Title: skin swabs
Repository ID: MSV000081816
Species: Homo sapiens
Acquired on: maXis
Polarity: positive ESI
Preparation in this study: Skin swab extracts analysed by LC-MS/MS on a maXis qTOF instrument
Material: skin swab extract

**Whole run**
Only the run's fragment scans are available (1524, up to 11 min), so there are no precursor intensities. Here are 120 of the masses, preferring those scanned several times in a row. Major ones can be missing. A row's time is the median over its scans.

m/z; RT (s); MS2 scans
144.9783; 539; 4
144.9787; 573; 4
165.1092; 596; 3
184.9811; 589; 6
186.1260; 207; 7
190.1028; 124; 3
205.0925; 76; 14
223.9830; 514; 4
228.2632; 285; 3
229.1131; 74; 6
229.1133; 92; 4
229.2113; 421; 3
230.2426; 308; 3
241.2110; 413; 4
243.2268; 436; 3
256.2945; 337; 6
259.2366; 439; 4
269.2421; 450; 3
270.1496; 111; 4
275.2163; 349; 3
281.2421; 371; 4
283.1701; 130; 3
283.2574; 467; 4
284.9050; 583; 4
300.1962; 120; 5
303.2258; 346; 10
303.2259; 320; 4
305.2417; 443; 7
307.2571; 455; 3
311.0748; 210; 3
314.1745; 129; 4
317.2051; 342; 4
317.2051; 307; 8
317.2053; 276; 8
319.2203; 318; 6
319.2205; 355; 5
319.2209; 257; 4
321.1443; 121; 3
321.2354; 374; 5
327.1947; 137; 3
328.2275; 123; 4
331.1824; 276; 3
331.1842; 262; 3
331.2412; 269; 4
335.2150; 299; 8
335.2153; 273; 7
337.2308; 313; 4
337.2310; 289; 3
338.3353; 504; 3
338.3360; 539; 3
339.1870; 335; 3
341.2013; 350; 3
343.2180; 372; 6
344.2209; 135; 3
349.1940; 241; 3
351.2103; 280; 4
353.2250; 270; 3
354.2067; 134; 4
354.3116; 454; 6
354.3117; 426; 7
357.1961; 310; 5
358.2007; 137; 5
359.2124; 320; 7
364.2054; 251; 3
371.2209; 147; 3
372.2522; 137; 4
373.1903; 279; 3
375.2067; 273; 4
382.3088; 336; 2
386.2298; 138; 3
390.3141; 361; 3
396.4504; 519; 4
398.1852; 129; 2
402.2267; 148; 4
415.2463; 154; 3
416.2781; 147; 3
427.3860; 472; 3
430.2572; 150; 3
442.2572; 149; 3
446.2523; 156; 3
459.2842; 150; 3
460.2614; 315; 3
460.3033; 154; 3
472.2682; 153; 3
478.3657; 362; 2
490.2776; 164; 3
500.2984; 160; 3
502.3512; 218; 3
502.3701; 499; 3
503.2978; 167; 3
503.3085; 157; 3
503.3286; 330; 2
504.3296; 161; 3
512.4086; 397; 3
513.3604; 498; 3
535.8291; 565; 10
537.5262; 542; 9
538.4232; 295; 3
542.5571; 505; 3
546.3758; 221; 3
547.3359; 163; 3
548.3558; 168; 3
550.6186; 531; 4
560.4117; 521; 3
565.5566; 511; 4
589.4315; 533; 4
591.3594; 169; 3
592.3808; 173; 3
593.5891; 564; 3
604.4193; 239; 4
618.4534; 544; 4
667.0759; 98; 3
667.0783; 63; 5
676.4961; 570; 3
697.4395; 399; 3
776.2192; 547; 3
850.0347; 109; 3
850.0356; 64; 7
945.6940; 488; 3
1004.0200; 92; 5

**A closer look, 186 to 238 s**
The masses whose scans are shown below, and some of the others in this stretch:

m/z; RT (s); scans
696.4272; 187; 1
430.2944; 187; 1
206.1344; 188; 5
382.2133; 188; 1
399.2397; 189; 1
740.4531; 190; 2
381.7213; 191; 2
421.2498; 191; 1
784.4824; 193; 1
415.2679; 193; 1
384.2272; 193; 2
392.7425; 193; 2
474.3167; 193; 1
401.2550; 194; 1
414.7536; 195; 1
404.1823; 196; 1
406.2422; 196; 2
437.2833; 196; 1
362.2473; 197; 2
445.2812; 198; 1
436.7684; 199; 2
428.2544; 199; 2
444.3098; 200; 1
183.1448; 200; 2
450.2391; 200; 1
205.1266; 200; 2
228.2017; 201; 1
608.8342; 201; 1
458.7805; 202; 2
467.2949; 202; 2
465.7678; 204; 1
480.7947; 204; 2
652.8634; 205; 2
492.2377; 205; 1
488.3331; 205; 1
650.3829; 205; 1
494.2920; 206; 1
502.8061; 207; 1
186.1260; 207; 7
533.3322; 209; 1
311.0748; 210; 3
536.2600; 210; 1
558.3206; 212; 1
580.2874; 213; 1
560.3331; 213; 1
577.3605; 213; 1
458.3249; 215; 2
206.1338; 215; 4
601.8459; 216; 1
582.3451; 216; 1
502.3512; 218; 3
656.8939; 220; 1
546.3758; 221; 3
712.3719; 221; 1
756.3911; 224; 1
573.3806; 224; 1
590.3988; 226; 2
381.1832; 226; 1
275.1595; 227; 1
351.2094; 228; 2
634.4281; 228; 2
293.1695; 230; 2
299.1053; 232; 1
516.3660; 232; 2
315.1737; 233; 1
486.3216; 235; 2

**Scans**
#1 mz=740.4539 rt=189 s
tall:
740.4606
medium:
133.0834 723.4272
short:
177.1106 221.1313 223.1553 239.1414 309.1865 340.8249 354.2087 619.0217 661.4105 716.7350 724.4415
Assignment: Best ion formula, uncertain: C32H70NO17+. A better scan would help confirm this.

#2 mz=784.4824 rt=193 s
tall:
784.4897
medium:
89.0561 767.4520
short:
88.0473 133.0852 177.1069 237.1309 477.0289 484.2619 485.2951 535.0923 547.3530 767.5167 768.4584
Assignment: Best ion formula, uncertain: C34H74NO18+. A better scan would help confirm this.

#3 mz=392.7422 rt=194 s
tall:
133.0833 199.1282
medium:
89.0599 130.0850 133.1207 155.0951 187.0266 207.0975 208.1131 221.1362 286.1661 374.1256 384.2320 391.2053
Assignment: By mass alone: 133.1207 C7H17O2+, 89.0599 C4H9O2+. Possible markers: 89.0599 (polyethylene glycol unit).

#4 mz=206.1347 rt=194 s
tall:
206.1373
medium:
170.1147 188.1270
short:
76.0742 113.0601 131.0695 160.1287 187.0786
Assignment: Precursor loses 2 H2O to 170.1147, CH2O2 to 160.1287.

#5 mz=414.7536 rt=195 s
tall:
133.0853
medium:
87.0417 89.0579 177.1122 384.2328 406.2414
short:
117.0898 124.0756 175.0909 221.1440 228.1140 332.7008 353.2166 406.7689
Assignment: By mass alone: 89.0579 C4H9O2+. Possible markers: 89.0579 (polyethylene glycol unit).

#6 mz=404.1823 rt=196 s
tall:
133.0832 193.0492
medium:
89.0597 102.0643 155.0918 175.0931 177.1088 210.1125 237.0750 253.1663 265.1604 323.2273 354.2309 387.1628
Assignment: By mass alone: 102.0643 C3H8N3O+, 89.0597 C4H9O2+. Possible markers: 89.0597 (polyethylene glycol unit).

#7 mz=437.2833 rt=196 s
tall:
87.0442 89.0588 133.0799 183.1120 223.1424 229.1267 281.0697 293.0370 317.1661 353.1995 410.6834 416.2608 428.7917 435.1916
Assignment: By mass alone: 89.0588 C4H9O2+, 87.0442 C4H7O2+. Possible markers: 89.0588 (polyethylene glycol unit).

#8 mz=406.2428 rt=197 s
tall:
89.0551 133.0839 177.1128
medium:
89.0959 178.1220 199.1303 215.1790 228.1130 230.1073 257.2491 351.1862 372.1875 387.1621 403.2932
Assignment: By mass alone: 89.0959 C5H13O+.

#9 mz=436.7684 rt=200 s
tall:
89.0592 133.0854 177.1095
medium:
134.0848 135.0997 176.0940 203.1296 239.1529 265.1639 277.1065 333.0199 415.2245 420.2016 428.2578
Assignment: By mass alone: 135.0997 C6H15O3+, 89.0592 C4H9O2+. Possible markers: 89.0592 (polyethylene glycol unit).

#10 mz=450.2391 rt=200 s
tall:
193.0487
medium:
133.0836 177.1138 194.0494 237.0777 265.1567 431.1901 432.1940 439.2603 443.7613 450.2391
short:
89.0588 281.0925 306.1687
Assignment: By mass alone: 89.0588 C4H9O2+.

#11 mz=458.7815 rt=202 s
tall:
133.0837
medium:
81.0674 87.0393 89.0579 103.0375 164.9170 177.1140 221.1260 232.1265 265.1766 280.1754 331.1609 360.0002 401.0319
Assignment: By mass alone: 103.0375 C4H7O3+, 89.0579 C4H9O2+. Possible markers: 89.0579 (polyethylene glycol unit).

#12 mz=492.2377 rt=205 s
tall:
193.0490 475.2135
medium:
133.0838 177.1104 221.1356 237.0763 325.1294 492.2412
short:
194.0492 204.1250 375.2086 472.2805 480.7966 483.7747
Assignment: C22H38NO11+; most likely C22H34O11 as [M+NH4]+. No structure assigned. A better scan would help confirm this.
Annotated peaks: m/z 492.2412 C22H38NO11+ precursor; m/z 475.2135 C22H35O11+ (loss of NH3); m/z 237.0763 C12H13O5+; m/z 221.1356 C10H21O5+; m/z 204.1250 C9H18NO4+; m/z 193.0490 C10H9O4+; m/z 177.1104 C8H17O4+; m/z 133.0838 C6H13O3+

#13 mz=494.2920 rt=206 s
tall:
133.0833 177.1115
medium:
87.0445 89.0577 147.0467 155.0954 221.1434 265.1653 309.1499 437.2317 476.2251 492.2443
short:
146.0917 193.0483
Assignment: By mass alone: 89.0577 C4H9O2+, 87.0445 C4H7O2+. Possible markers: 89.0577 (polyethylene glycol unit).

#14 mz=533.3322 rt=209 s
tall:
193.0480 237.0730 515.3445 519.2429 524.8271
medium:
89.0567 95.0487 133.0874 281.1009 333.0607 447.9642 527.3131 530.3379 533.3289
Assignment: Best ion formula, uncertain: C27H49O10+. This spectrum alone may not be enough to confirm it. Much of the strong signal is not assigned to this ion.

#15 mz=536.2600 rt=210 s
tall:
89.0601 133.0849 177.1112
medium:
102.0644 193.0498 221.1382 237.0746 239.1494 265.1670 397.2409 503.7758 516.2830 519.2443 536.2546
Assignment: By mass alone: 102.0644 C3H8N3O+, 89.0601 C4H9O2+. Possible markers: 89.0601 (polyethylene glycol unit).

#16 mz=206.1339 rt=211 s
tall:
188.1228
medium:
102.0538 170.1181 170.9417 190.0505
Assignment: Precursor loses H2O to 188.1228.

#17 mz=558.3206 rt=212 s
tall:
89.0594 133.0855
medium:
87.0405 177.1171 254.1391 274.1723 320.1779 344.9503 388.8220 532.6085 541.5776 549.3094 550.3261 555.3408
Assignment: By mass alone: 89.0594 C4H9O2+. Possible markers: 89.0594 (polyethylene glycol unit).

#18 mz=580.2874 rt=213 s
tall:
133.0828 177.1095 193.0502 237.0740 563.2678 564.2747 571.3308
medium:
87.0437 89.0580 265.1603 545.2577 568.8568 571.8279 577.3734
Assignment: By mass alone: 89.0580 C4H9O2+, 87.0437 C4H7O2+. Possible markers: 89.0580 (polyethylene glycol unit).

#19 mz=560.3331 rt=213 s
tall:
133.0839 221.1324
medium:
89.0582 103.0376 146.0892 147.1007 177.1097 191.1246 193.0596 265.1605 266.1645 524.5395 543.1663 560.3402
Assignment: Best ion formula, uncertain: C24H50NO13+. A better scan would help confirm this.
Annotated peaks: m/z 265.1605 C19H21O+; m/z 221.1324 C17H17+; m/z 147.1007 C7H15O3+; m/z 133.0839 C6H13O3+; m/z 103.0376 C4H7O3+; m/z 89.0582 C4H9O2+

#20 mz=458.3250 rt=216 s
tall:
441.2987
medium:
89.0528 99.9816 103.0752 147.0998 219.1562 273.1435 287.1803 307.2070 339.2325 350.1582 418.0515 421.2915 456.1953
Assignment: Best ion formula, uncertain: C28H44NO4+.
Annotated peaks: m/z 441.2987 C28H41O4+ (loss of NH3); m/z 339.2325 C23H31O2+ (loss of C5H13NO2); m/z 219.1562 C11H23O4+; m/z 147.0998 C7H15O3+; m/z 103.0752 C5H11O2+

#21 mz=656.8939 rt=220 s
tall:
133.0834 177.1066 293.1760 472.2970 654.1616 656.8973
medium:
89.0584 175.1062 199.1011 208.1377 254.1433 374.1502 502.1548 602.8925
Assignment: By mass alone: 89.0584 C4H9O2+. Possible markers: 89.0584 (polyethylene glycol unit).

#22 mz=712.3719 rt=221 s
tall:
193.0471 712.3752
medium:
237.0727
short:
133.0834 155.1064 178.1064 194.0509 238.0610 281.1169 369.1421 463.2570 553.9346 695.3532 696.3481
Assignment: C32H58NO16+; most likely C32H54O16 as [M+NH4]+. No structure assigned. A better scan would help confirm this.
Annotated peaks: m/z 712.3752 C32H58NO16+ precursor; m/z 696.3481 C31H54NO16+ (loss of CH4); m/z 695.3532 C32H55O16+ (loss of NH3); m/z 463.2570 C22H39O10+; m/z 281.1169 C18H17O3+; m/z 237.0727 C12H13O5+; m/z 193.0471 C10H9O4+; m/z 178.1064 C7H16NO4+; m/z 155.1064 C9H15O2+

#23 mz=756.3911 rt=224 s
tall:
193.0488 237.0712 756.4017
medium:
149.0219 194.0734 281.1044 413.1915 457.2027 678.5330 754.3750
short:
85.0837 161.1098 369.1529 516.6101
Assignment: Best ion formula, uncertain: C34H62NO17+. A better scan would help confirm this.
Annotated peaks: m/z 756.4017 C34H62NO17+ precursor; m/z 369.1529 C18H25O8+; m/z 193.0488 C10H9O4+; m/z 149.0219 C8H5O3+

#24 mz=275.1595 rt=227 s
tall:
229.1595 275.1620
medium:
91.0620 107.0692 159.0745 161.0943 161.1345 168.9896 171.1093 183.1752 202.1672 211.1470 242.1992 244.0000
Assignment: By mass alone: 107.0692 C4H11O3+.

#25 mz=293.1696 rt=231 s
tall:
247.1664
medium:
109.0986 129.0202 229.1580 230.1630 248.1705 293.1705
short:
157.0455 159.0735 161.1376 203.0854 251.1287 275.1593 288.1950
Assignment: Precursor loses CH2O2 to 247.1664. Tentative formulas, best first: C12H25N2O6+, score 0.55. If right, neutral C12H24N2O6, [M+H]+. If C12H25N2O6+: fragment formulas: 275.1593 C12H23N2O5+, 247.1664 C11H23N2O4+, 157.0455 C2H9N2O6+.

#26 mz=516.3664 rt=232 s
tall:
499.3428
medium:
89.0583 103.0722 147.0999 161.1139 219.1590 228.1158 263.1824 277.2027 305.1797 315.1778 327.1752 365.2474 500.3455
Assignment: Precursor loses NH3 to 499.3428. By mass alone: 89.0583 C4H9O2+. Possible markers: 89.0583 (polyethylene glycol unit). Tentative formulas, best first: C26H50N3O7+, score 0.23.

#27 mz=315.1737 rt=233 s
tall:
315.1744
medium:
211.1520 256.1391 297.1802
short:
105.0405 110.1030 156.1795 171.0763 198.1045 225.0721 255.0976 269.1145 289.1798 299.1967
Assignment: Best ion formula, uncertain: C14H28NaO6+. This ion alone may not settle the call.

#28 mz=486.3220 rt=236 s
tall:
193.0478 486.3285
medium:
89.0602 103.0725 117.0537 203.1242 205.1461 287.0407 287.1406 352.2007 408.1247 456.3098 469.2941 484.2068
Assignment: Precursor loses NH3 to 469.2941, CH2O to 456.3098. By mass alone: 117.0537 C5H9O3+, 89.0602 C4H9O2+. Possible markers: 89.0602 (polyethylene glycol unit).

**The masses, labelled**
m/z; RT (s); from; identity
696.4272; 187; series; probably a PEG-type polymer or detergent, in a series with steps of C2H4O
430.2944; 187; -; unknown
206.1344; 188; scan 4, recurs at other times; unknown (perhaps background, or a peak's tail)
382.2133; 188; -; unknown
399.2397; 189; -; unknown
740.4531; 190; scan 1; tentatively C32H70NO17+, in a PEG-type series, so probably a contaminant
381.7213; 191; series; probably a PEG-type polymer or detergent, in a series with steps of C2H4O
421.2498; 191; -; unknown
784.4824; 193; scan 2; tentatively C34H74NO18+, in a PEG-type series, so probably a contaminant
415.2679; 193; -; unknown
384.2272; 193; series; probably a PEG-type polymer or detergent, in a series with steps of C2H4O
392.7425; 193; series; probably a PEG-type polymer or detergent, in a series with steps of C2H4O
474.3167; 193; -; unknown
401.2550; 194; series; probably a PEG-type polymer or detergent, in a series with steps of C2H4O
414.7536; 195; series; probably a PEG-type polymer or detergent, in a series with steps of C2H4O
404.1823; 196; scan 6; unknown
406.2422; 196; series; probably a PEG-type polymer or detergent, in a series with steps of C2H4O
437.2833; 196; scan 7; unknown
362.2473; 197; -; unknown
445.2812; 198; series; probably a PEG-type polymer or detergent, in a series with steps of C2H4O
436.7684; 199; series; probably a PEG-type polymer or detergent, in a series with steps of C2H4O
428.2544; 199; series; probably a PEG-type polymer or detergent, in a series with steps of C2H4O
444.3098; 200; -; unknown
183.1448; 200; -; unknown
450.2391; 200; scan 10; unknown
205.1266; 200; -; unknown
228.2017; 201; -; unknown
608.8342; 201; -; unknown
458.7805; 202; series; probably a PEG-type polymer or detergent, in a series with steps of C2H4O
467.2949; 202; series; probably a PEG-type polymer or detergent, in a series with steps of C2H4O
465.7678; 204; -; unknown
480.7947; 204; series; probably a PEG-type polymer or detergent, in a series with steps of C2H4O
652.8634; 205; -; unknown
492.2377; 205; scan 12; probably C22H34O11 [M+NH4]+
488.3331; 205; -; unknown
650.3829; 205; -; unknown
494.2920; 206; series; probably a PEG-type polymer or detergent, in a series with steps of C2H4O
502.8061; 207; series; probably a PEG-type polymer or detergent, in a series with steps of C2H4O
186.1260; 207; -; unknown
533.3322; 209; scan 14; tentatively C27H49O10+ (the spectrum may be mixed), in a PEG-type series, so probably a contaminant
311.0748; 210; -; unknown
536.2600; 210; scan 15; unknown
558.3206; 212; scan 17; unknown
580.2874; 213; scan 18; unknown
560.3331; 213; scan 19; tentatively C24H50NO13+
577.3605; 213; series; probably a PEG-type polymer or detergent, in a series with steps of C2H4O
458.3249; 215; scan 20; tentatively C28H44NO4+, in a PEG-type series, so probably a contaminant
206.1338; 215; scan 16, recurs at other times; unknown (perhaps background, or a peak's tail)
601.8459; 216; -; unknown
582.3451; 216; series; probably a PEG-type polymer or detergent, in a series with steps of C2H4O
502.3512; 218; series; probably a PEG-type polymer or detergent, in a series with steps of C2H4O
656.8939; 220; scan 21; unknown
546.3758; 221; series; probably a PEG-type polymer or detergent, in a series with steps of C2H4O
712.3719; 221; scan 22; probably C32H54O16 [M+NH4]+
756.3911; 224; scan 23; tentatively C34H62NO17+
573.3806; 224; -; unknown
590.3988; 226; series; probably a PEG-type polymer or detergent, in a series with steps of C2H4O
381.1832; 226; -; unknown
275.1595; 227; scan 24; unknown
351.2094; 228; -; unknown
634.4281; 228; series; probably a PEG-type polymer or detergent, in a series with steps of C2H4O
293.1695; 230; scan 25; unknown
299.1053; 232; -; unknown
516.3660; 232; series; probably a PEG-type polymer or detergent, in a series with steps of C2H4O
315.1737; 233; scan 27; tentatively C14H28NaO6+
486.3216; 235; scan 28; unknown